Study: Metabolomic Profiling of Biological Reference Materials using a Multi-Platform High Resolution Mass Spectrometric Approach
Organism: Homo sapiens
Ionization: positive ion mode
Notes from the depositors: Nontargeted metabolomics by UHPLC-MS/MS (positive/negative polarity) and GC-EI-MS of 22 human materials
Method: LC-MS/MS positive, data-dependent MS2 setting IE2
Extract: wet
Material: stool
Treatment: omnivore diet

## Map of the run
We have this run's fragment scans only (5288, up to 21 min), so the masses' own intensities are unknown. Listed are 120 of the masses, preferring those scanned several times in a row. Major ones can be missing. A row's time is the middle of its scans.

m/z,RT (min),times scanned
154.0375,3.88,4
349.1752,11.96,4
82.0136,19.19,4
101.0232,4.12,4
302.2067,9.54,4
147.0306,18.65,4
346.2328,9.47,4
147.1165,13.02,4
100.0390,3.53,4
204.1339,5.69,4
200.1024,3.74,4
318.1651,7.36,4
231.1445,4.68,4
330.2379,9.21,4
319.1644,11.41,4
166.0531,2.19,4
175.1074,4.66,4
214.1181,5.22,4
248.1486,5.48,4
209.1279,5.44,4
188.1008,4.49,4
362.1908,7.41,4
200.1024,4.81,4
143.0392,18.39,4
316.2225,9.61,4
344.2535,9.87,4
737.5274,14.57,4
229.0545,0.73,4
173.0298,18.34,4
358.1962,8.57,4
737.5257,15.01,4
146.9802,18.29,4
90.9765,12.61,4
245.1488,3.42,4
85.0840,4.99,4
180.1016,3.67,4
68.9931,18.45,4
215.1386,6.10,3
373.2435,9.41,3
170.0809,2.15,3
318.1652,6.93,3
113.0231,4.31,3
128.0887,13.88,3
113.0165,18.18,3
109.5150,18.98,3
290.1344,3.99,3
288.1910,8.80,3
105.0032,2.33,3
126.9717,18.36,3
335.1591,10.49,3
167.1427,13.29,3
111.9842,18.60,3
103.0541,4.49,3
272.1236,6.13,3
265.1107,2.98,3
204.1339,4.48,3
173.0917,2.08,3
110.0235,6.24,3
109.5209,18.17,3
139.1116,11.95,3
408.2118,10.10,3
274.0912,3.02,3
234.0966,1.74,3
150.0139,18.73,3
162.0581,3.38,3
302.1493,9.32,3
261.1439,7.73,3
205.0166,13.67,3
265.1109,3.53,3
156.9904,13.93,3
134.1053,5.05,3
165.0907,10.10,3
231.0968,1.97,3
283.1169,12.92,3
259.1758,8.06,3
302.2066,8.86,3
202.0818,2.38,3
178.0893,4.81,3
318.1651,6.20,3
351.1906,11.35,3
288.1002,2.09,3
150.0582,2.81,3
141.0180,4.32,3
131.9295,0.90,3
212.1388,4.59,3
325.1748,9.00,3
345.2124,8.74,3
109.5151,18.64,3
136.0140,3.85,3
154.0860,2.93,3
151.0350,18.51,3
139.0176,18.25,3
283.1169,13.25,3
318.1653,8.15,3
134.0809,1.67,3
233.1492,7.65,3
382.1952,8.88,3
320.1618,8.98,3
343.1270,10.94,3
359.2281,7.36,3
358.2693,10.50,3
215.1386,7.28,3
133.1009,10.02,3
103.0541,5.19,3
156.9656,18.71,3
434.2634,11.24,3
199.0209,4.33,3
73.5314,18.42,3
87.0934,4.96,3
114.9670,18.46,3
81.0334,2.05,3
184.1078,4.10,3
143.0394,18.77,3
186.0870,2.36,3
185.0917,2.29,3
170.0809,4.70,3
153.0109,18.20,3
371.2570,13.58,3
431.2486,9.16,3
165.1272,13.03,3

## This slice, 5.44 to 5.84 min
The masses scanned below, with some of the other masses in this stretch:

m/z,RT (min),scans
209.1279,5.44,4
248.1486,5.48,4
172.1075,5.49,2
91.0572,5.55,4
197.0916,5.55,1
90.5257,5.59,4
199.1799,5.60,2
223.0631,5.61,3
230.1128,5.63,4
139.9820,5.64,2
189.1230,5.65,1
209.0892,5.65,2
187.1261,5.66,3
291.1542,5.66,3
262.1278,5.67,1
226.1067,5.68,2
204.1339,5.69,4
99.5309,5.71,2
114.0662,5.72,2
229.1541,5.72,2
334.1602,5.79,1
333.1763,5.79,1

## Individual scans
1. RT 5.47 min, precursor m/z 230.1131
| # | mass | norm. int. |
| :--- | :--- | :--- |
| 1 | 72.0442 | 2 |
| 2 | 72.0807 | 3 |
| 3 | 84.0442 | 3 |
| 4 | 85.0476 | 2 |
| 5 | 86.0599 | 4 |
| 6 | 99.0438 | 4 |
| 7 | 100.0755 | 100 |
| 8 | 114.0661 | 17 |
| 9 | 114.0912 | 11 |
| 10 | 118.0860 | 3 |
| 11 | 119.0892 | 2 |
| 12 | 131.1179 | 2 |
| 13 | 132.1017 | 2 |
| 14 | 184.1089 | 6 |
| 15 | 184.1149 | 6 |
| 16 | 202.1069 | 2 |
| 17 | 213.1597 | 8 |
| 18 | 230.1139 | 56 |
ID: Composition C9H16N3O4+; not identified further.
Peak formulas, by exact mass: 86.0599 = C4H8NO+; 99.0438 = C5H7O2+; 100.0755 = C5H10NO+; 114.0661 = C4H8N3O+; 114.0912 = C6H12NO+; 230.1139 = C9H16N3O4+ precursor

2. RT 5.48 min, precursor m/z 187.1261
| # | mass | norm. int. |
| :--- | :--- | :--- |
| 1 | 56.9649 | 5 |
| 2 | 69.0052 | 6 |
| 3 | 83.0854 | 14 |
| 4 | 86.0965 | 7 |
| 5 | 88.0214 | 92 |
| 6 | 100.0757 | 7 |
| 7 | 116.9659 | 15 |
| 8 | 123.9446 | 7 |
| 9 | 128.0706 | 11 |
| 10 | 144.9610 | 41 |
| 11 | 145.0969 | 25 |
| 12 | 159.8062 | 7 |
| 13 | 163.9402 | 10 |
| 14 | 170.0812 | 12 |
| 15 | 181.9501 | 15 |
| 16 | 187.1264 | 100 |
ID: Composition C9H19N2S+; not identified further. This scan alone may not settle the call.

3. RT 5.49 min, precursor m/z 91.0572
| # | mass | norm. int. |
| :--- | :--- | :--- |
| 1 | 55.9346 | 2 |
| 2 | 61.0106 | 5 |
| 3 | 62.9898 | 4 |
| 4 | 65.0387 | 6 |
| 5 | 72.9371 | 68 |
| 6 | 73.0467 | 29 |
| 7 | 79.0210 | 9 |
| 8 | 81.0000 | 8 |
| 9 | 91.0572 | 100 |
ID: Neutral losses: H2O to 73.0467. Formula: undetermined. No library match.

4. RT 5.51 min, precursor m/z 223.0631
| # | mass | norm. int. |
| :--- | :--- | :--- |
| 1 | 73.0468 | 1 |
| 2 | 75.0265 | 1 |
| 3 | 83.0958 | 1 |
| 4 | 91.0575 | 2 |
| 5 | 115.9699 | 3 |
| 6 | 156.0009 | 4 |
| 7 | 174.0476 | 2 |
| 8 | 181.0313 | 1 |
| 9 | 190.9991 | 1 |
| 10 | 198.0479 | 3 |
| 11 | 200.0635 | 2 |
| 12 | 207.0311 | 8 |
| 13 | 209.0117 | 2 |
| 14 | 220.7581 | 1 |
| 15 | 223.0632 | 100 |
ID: Reads as siloxane background ion.

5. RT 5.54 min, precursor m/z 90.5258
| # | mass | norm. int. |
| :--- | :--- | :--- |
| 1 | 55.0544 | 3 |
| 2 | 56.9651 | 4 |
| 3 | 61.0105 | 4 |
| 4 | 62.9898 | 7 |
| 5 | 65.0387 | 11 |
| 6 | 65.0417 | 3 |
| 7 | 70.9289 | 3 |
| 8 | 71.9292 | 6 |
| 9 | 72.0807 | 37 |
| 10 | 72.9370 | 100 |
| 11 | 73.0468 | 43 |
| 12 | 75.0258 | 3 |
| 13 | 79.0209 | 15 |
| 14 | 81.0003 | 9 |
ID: Formula: undetermined. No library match.

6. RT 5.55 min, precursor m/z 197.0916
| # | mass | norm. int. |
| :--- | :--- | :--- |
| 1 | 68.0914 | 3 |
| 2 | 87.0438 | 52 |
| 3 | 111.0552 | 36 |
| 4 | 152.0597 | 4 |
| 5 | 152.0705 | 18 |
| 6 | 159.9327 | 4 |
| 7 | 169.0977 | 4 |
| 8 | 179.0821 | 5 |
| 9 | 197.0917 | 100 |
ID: Composition C9H13N2O3+; not identified further.
Peak formulas, by exact mass: 87.0438 = C4H7O2+; 111.0552 = C5H7N2O+; 152.0705 = C8H10NO2+; 169.0977 = C8H13N2O2+; 179.0821 = C9H11N2O2+; 197.0917 = C9H13N2O3+ precursor

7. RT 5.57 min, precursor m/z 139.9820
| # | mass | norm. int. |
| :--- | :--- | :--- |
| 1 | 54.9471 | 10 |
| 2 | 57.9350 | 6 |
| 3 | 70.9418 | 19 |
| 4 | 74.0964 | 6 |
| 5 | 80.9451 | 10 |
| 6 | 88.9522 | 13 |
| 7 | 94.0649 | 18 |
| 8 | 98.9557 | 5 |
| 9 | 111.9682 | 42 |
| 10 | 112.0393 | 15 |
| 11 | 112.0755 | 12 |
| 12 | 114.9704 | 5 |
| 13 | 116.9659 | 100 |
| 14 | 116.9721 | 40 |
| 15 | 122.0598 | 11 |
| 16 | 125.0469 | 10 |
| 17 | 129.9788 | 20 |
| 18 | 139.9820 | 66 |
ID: Reads as inorganic or metal-containing ion.

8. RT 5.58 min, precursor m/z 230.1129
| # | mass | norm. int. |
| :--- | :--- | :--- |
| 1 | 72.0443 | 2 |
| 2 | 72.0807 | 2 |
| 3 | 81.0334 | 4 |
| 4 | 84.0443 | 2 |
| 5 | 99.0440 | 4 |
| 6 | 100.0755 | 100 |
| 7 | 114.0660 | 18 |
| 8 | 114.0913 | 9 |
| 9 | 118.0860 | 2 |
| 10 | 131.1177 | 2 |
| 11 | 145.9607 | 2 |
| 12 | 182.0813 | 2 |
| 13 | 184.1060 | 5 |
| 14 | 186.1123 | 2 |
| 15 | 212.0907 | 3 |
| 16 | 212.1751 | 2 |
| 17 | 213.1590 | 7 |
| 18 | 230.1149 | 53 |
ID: Composition C9H16N3O4+; not identified further. This scan alone may not settle the call.
Peak formulas, by exact mass: 99.0440 = C5H7O2+; 100.0755 = C5H10NO+; 114.0660 = C4H8N3O+; 114.0913 = C6H12NO+; 230.1149 = C9H16N3O4+ precursor

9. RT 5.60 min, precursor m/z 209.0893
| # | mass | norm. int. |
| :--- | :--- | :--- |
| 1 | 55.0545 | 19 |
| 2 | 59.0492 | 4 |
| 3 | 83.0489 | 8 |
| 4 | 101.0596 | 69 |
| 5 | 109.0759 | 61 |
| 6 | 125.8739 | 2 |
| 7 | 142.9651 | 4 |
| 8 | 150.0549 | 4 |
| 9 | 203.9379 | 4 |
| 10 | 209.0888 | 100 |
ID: Tentative composition C8H14N2NaO3+. This ion alone may not settle the call.
Peak formulas, by exact mass: 55.0545 = C4H7+; 59.0492 = C3H7O+; 83.0489 = C5H7O+; 101.0596 = C5H9O2+; 109.0759 = C6H9N2+; 150.0549 = C8H8NO2+; 209.0888 = C8H14N2NaO3+ precursor

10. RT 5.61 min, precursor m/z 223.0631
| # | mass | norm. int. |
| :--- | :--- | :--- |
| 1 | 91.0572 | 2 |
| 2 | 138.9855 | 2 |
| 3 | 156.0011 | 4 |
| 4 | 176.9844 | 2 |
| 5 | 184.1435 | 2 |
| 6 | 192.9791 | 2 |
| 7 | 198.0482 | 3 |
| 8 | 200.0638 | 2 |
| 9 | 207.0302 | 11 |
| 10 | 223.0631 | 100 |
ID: Reads as siloxane background ion.

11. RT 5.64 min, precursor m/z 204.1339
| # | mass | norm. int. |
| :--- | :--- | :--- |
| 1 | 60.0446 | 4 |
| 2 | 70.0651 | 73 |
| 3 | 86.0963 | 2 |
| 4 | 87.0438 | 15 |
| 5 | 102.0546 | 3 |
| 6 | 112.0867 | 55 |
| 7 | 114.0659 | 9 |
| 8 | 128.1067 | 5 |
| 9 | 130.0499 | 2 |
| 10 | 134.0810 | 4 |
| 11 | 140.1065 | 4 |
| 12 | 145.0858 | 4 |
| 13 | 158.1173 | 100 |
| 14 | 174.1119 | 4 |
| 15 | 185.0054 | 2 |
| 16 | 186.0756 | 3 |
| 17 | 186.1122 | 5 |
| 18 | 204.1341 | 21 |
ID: Composition C8H18N3O3+; not identified further.
Peak formulas, by exact mass: 70.0651 = C4H8N+; 87.0438 = C4H7O2+; 112.0867 = C5H10N3+; 114.0659 = C4H8N3O+; 128.1067 = C7H14NO+; 145.0858 = C7H13O3+; 204.1341 = C8H18N3O3+ precursor

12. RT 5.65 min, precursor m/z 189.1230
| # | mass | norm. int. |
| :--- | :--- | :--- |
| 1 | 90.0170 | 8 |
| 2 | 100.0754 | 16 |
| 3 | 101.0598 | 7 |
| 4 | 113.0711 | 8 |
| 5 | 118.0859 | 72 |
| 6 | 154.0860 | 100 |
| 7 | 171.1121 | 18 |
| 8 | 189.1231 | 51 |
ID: Likely formula C8H16N2O3 ([M+H]+, ion C8H17N2O3+).
Peak formulas, by exact mass: 100.0754 = C5H10NO+; 101.0598 = C5H9O2+; 113.0711 = C5H9N2O+; 118.0859 = C5H12NO2+; 154.0860 = C8H12NO2+; 171.1121 = C8H15N2O2+; 189.1231 = C8H17N2O3+ precursor

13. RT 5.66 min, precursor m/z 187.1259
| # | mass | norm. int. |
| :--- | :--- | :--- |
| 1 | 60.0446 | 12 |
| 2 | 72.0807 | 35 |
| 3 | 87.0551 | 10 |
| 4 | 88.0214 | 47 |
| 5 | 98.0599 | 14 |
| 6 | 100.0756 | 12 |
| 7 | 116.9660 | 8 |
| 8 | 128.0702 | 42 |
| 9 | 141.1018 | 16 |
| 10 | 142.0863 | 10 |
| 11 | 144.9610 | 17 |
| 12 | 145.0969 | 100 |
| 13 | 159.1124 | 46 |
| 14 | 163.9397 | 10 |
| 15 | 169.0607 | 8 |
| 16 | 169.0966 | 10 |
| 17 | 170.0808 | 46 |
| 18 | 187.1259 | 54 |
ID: Tentative composition C9H19N2S+. This scan alone may not settle the call. Much of the strong signal is not assigned to this ion.

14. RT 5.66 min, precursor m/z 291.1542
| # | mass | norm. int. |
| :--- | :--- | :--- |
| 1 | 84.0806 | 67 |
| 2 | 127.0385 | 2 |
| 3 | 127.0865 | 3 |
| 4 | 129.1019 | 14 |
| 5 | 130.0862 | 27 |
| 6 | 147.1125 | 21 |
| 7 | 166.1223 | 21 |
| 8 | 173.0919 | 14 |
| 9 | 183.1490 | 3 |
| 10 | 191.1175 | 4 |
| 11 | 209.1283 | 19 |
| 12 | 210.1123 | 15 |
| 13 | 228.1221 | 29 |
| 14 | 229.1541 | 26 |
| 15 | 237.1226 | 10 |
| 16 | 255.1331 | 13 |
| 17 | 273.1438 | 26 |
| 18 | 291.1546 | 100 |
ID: Likely formula C12H22N2O6 ([M+H]+, ion C12H23N2O6+). Likely class: Carboxylic acids and derivatives.
Peak formulas, by exact mass: 84.0806 = C5H10N+; 127.0865 = C6H11N2O+; 129.1019 = C6H13N2O+; 130.0862 = C6H12NO2+; 147.1125 = C6H15N2O2+; 166.1223 = C10H16NO+; 173.0919 = C7H13N2O3+; 183.1490 = C10H19N2O+; 191.1175 = C11H15N2O+; 209.1283 = C11H17N2O2+; 210.1123 = C11H16NO3+; 228.1221 = C11H18NO4+; 229.1541 = C11H21N2O3+; 237.1226 = C12H17N2O3+; 255.1331 = C12H19N2O4+; 273.1438 = C12H21N2O5+; 291.1546 = C12H23N2O6+ precursor
Structure candidates for C12H22N2O6 [M+H]+, most likely first: CC(O)(CC(=O)O)CC(=O)NCCCCC(N)C(=O)O (in silico) (16%); CC(O)(CC(=O)O)CC(=O)NC(CCCCN)C(=O)O (10%); something else (74%)

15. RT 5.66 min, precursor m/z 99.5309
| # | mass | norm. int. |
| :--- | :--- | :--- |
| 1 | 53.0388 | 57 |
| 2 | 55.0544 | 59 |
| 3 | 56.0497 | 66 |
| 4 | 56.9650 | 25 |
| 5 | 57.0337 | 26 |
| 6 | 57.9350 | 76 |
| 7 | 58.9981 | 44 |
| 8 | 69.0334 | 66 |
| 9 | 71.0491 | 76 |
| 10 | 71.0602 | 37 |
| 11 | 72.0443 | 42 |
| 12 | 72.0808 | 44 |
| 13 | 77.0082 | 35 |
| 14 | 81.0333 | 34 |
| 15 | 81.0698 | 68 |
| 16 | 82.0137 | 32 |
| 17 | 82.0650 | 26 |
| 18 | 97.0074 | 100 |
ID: Formula: undetermined. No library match.

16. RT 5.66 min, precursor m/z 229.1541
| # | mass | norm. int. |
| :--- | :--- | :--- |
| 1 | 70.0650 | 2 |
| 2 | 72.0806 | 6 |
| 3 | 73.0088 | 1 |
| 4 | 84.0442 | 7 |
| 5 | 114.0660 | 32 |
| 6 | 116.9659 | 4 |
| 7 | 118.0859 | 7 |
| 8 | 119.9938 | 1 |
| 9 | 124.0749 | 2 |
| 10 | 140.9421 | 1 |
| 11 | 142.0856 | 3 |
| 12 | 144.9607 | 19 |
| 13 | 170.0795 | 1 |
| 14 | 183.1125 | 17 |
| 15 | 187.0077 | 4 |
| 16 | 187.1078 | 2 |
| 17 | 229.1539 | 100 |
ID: Composition C11H21N2O3+; not identified further. This scan alone may not settle the call.

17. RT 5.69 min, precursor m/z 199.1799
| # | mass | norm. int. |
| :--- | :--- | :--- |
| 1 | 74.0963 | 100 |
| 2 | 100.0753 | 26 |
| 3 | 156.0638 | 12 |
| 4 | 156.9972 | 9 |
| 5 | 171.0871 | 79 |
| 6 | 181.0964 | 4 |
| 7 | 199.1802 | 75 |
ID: Likely formula C11H22N2O ([M+H]+, ion C11H23N2O+). This scan alone may not settle the call.
Peak formulas, by exact mass: 74.0963 = C4H12N+; 100.0753 = C5H10NO+; 199.1802 = C11H23N2O+ precursor
Structure candidates for C11H22N2O [M+H]+, most likely first: 3-cyclohexyl-1,1-diethylurea, CCN(CC)C(=O)NC1CCCCC1 (18%); something else (82%)

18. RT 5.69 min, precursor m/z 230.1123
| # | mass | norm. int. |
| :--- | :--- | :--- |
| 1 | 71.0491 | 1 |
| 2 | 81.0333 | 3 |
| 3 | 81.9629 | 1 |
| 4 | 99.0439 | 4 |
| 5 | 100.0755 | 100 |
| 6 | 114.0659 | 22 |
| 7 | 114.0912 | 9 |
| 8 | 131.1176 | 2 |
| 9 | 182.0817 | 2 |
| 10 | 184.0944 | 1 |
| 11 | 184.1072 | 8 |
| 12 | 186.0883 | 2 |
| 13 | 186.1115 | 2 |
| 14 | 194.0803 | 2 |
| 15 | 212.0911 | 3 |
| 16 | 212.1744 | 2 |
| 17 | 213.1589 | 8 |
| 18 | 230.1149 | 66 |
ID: Likely formula C9H15N3O4 ([M+H]+, ion C9H16N3O4+).
Peak formulas, by exact mass: 100.0755 = C5H10NO+; 114.0659 = C4H8N3O+; 114.0912 = C6H12NO+; 184.1072 = C8H14N3O2+; 230.1149 = C9H16N3O4+ precursor

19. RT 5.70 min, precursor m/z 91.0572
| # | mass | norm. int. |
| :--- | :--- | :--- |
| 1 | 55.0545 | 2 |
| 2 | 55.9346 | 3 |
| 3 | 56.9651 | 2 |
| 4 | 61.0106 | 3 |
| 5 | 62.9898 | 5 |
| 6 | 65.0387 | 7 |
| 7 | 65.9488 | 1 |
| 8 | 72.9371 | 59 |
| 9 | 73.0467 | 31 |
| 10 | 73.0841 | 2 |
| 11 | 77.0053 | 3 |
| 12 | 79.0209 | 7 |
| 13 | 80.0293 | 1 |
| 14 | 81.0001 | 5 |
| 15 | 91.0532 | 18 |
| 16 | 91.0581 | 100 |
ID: Neutral losses: H2O to 73.0467. Formula: undetermined. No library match.

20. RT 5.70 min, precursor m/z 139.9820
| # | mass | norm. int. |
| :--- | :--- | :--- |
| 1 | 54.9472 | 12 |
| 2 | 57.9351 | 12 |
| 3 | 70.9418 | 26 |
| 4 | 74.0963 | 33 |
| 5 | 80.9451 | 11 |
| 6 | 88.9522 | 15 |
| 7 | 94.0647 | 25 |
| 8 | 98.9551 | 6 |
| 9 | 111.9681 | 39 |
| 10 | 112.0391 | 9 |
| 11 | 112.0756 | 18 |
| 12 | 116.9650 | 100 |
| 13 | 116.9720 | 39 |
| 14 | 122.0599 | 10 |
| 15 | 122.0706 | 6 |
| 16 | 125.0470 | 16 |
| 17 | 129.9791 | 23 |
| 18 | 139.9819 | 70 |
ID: Reads as inorganic or metal-containing ion.

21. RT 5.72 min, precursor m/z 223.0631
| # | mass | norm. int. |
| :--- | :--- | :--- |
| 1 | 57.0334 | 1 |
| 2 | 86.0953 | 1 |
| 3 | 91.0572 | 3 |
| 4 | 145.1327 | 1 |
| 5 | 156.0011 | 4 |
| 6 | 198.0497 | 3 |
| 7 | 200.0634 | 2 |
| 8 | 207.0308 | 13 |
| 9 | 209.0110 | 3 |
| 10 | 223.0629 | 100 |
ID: Reads as siloxane background ion.

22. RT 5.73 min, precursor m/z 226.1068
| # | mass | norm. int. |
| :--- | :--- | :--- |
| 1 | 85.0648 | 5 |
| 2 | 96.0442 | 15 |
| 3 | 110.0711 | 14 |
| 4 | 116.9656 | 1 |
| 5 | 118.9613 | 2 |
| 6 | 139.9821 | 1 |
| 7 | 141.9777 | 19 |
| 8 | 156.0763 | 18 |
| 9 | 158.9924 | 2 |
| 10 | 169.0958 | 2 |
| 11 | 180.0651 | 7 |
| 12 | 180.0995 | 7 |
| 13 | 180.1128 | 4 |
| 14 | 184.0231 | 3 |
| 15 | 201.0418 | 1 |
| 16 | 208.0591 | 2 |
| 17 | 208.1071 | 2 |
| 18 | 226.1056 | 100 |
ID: Tentative composition C11H16NO4+. This spectrum alone may not be enough to confirm it.

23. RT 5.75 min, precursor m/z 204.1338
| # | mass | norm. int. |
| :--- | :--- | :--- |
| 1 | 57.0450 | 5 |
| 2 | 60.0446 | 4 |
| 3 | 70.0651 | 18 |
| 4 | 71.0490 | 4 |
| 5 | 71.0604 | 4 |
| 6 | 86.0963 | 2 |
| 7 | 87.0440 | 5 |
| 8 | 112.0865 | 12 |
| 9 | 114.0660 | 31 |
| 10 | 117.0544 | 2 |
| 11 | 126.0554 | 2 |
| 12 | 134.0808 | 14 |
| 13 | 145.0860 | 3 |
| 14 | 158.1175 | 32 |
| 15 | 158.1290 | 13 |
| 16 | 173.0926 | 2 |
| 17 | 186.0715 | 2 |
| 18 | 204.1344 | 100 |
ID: Likely formula C8H17N3O3 ([M+H]+, ion C8H18N3O3+).
Peak formulas, by exact mass: 57.0450 = C2H5N2+; 60.0446 = C2H6NO+; 70.0651 = C4H8N+; 71.0490 = C4H7O+; 71.0604 = C3H7N2+; 86.0963 = C5H12N+; 87.0440 = C4H7O2+; 112.0865 = C5H10N3+; 114.0660 = C4H8N3O+; 117.0544 = C5H9O3+; 126.0554 = C6H8NO2+; 134.0808 = C5H12NO3+; 145.0860 = C7H13O3+; 158.1290 = C7H16N3O+; 173.0926 = C7H13N2O3+; 204.1344 = C8H18N3O3+ precursor

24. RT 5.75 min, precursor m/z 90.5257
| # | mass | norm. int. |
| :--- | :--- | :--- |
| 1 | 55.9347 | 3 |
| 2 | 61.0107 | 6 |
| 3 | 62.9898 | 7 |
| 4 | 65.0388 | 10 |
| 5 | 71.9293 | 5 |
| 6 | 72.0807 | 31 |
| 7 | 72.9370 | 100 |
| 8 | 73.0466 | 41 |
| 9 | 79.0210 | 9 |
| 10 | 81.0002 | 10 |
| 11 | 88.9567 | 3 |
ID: Formula: undetermined. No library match.

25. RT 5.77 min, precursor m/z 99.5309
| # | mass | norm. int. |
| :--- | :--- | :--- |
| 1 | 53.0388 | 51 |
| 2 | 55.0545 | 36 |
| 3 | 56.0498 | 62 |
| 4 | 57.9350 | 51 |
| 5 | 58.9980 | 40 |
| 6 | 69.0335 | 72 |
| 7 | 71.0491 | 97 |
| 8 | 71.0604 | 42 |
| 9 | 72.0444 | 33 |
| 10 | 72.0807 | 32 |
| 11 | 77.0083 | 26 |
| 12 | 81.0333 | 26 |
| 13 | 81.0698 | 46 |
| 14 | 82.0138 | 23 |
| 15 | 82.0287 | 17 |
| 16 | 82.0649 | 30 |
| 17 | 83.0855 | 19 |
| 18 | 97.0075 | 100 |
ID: Formula: undetermined. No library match.

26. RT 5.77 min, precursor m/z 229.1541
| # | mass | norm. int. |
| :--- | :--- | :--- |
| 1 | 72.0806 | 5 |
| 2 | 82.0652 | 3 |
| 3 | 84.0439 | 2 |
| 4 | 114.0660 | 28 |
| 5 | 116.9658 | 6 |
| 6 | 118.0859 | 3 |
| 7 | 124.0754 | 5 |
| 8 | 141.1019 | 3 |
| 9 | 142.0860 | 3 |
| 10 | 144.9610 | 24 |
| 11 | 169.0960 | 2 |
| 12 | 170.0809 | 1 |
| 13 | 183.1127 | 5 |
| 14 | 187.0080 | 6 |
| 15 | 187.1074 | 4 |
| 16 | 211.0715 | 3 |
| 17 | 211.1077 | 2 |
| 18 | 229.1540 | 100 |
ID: Tentative composition C11H21N2O3+. This spectrum alone may not be enough to confirm it.

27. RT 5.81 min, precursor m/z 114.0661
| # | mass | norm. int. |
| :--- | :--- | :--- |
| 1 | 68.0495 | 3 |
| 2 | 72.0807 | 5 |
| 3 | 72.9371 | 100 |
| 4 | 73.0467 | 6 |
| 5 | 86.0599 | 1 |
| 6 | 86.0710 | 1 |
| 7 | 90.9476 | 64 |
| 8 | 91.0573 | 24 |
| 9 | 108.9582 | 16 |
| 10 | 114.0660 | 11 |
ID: Tentative composition C4H8N3O+. May be an in-source fragment. Much of the strong signal is not assigned to this ion.

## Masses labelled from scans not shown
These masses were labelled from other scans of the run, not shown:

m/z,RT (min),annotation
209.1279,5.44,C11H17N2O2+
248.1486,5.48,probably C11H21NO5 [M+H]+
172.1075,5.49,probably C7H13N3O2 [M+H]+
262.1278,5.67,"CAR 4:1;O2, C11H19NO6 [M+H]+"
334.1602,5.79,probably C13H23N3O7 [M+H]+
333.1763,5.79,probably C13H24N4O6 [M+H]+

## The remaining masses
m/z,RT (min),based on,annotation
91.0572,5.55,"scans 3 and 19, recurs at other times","unknown (perhaps background, or a peak's tail)"
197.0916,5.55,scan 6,C9H13N2O3+
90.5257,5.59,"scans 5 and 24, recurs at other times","unknown (perhaps background, or a peak's tail)"
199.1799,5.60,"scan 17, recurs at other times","probably C11H22N2O [M+H]+ (perhaps background, or a peak's tail)"
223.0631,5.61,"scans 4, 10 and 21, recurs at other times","probably a siloxane background ion (perhaps background, or a peak's tail)"
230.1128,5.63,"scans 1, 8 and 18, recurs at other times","probably C9H15N3O4 [M+H]+ (perhaps background, or a peak's tail)"
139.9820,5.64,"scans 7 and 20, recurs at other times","probably an inorganic or metal-containing ion (perhaps background, or a peak's tail)"
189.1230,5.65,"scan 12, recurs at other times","probably C8H16N2O3 [M+H]+ (perhaps background, or a peak's tail)"
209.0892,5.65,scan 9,tentatively C8H14N2NaO3+
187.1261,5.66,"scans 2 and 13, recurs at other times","probably C9H19N2S+ (perhaps background, or a peak's tail)"
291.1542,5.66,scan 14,probably C12H22N2O6 [M+H]+
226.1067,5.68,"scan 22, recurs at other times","tentatively C11H16NO4+ (perhaps background, or a peak's tail)"
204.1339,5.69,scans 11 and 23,probably C8H17N3O3 [M+H]+
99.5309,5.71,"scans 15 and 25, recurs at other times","unknown (perhaps background, or a peak's tail)"
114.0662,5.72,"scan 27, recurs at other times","tentatively C4H8N3O+ (the spectrum may be mixed) (perhaps background, or a peak's tail)"
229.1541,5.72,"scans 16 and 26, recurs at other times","probably C11H21N2O3+ (perhaps background, or a peak's tail)"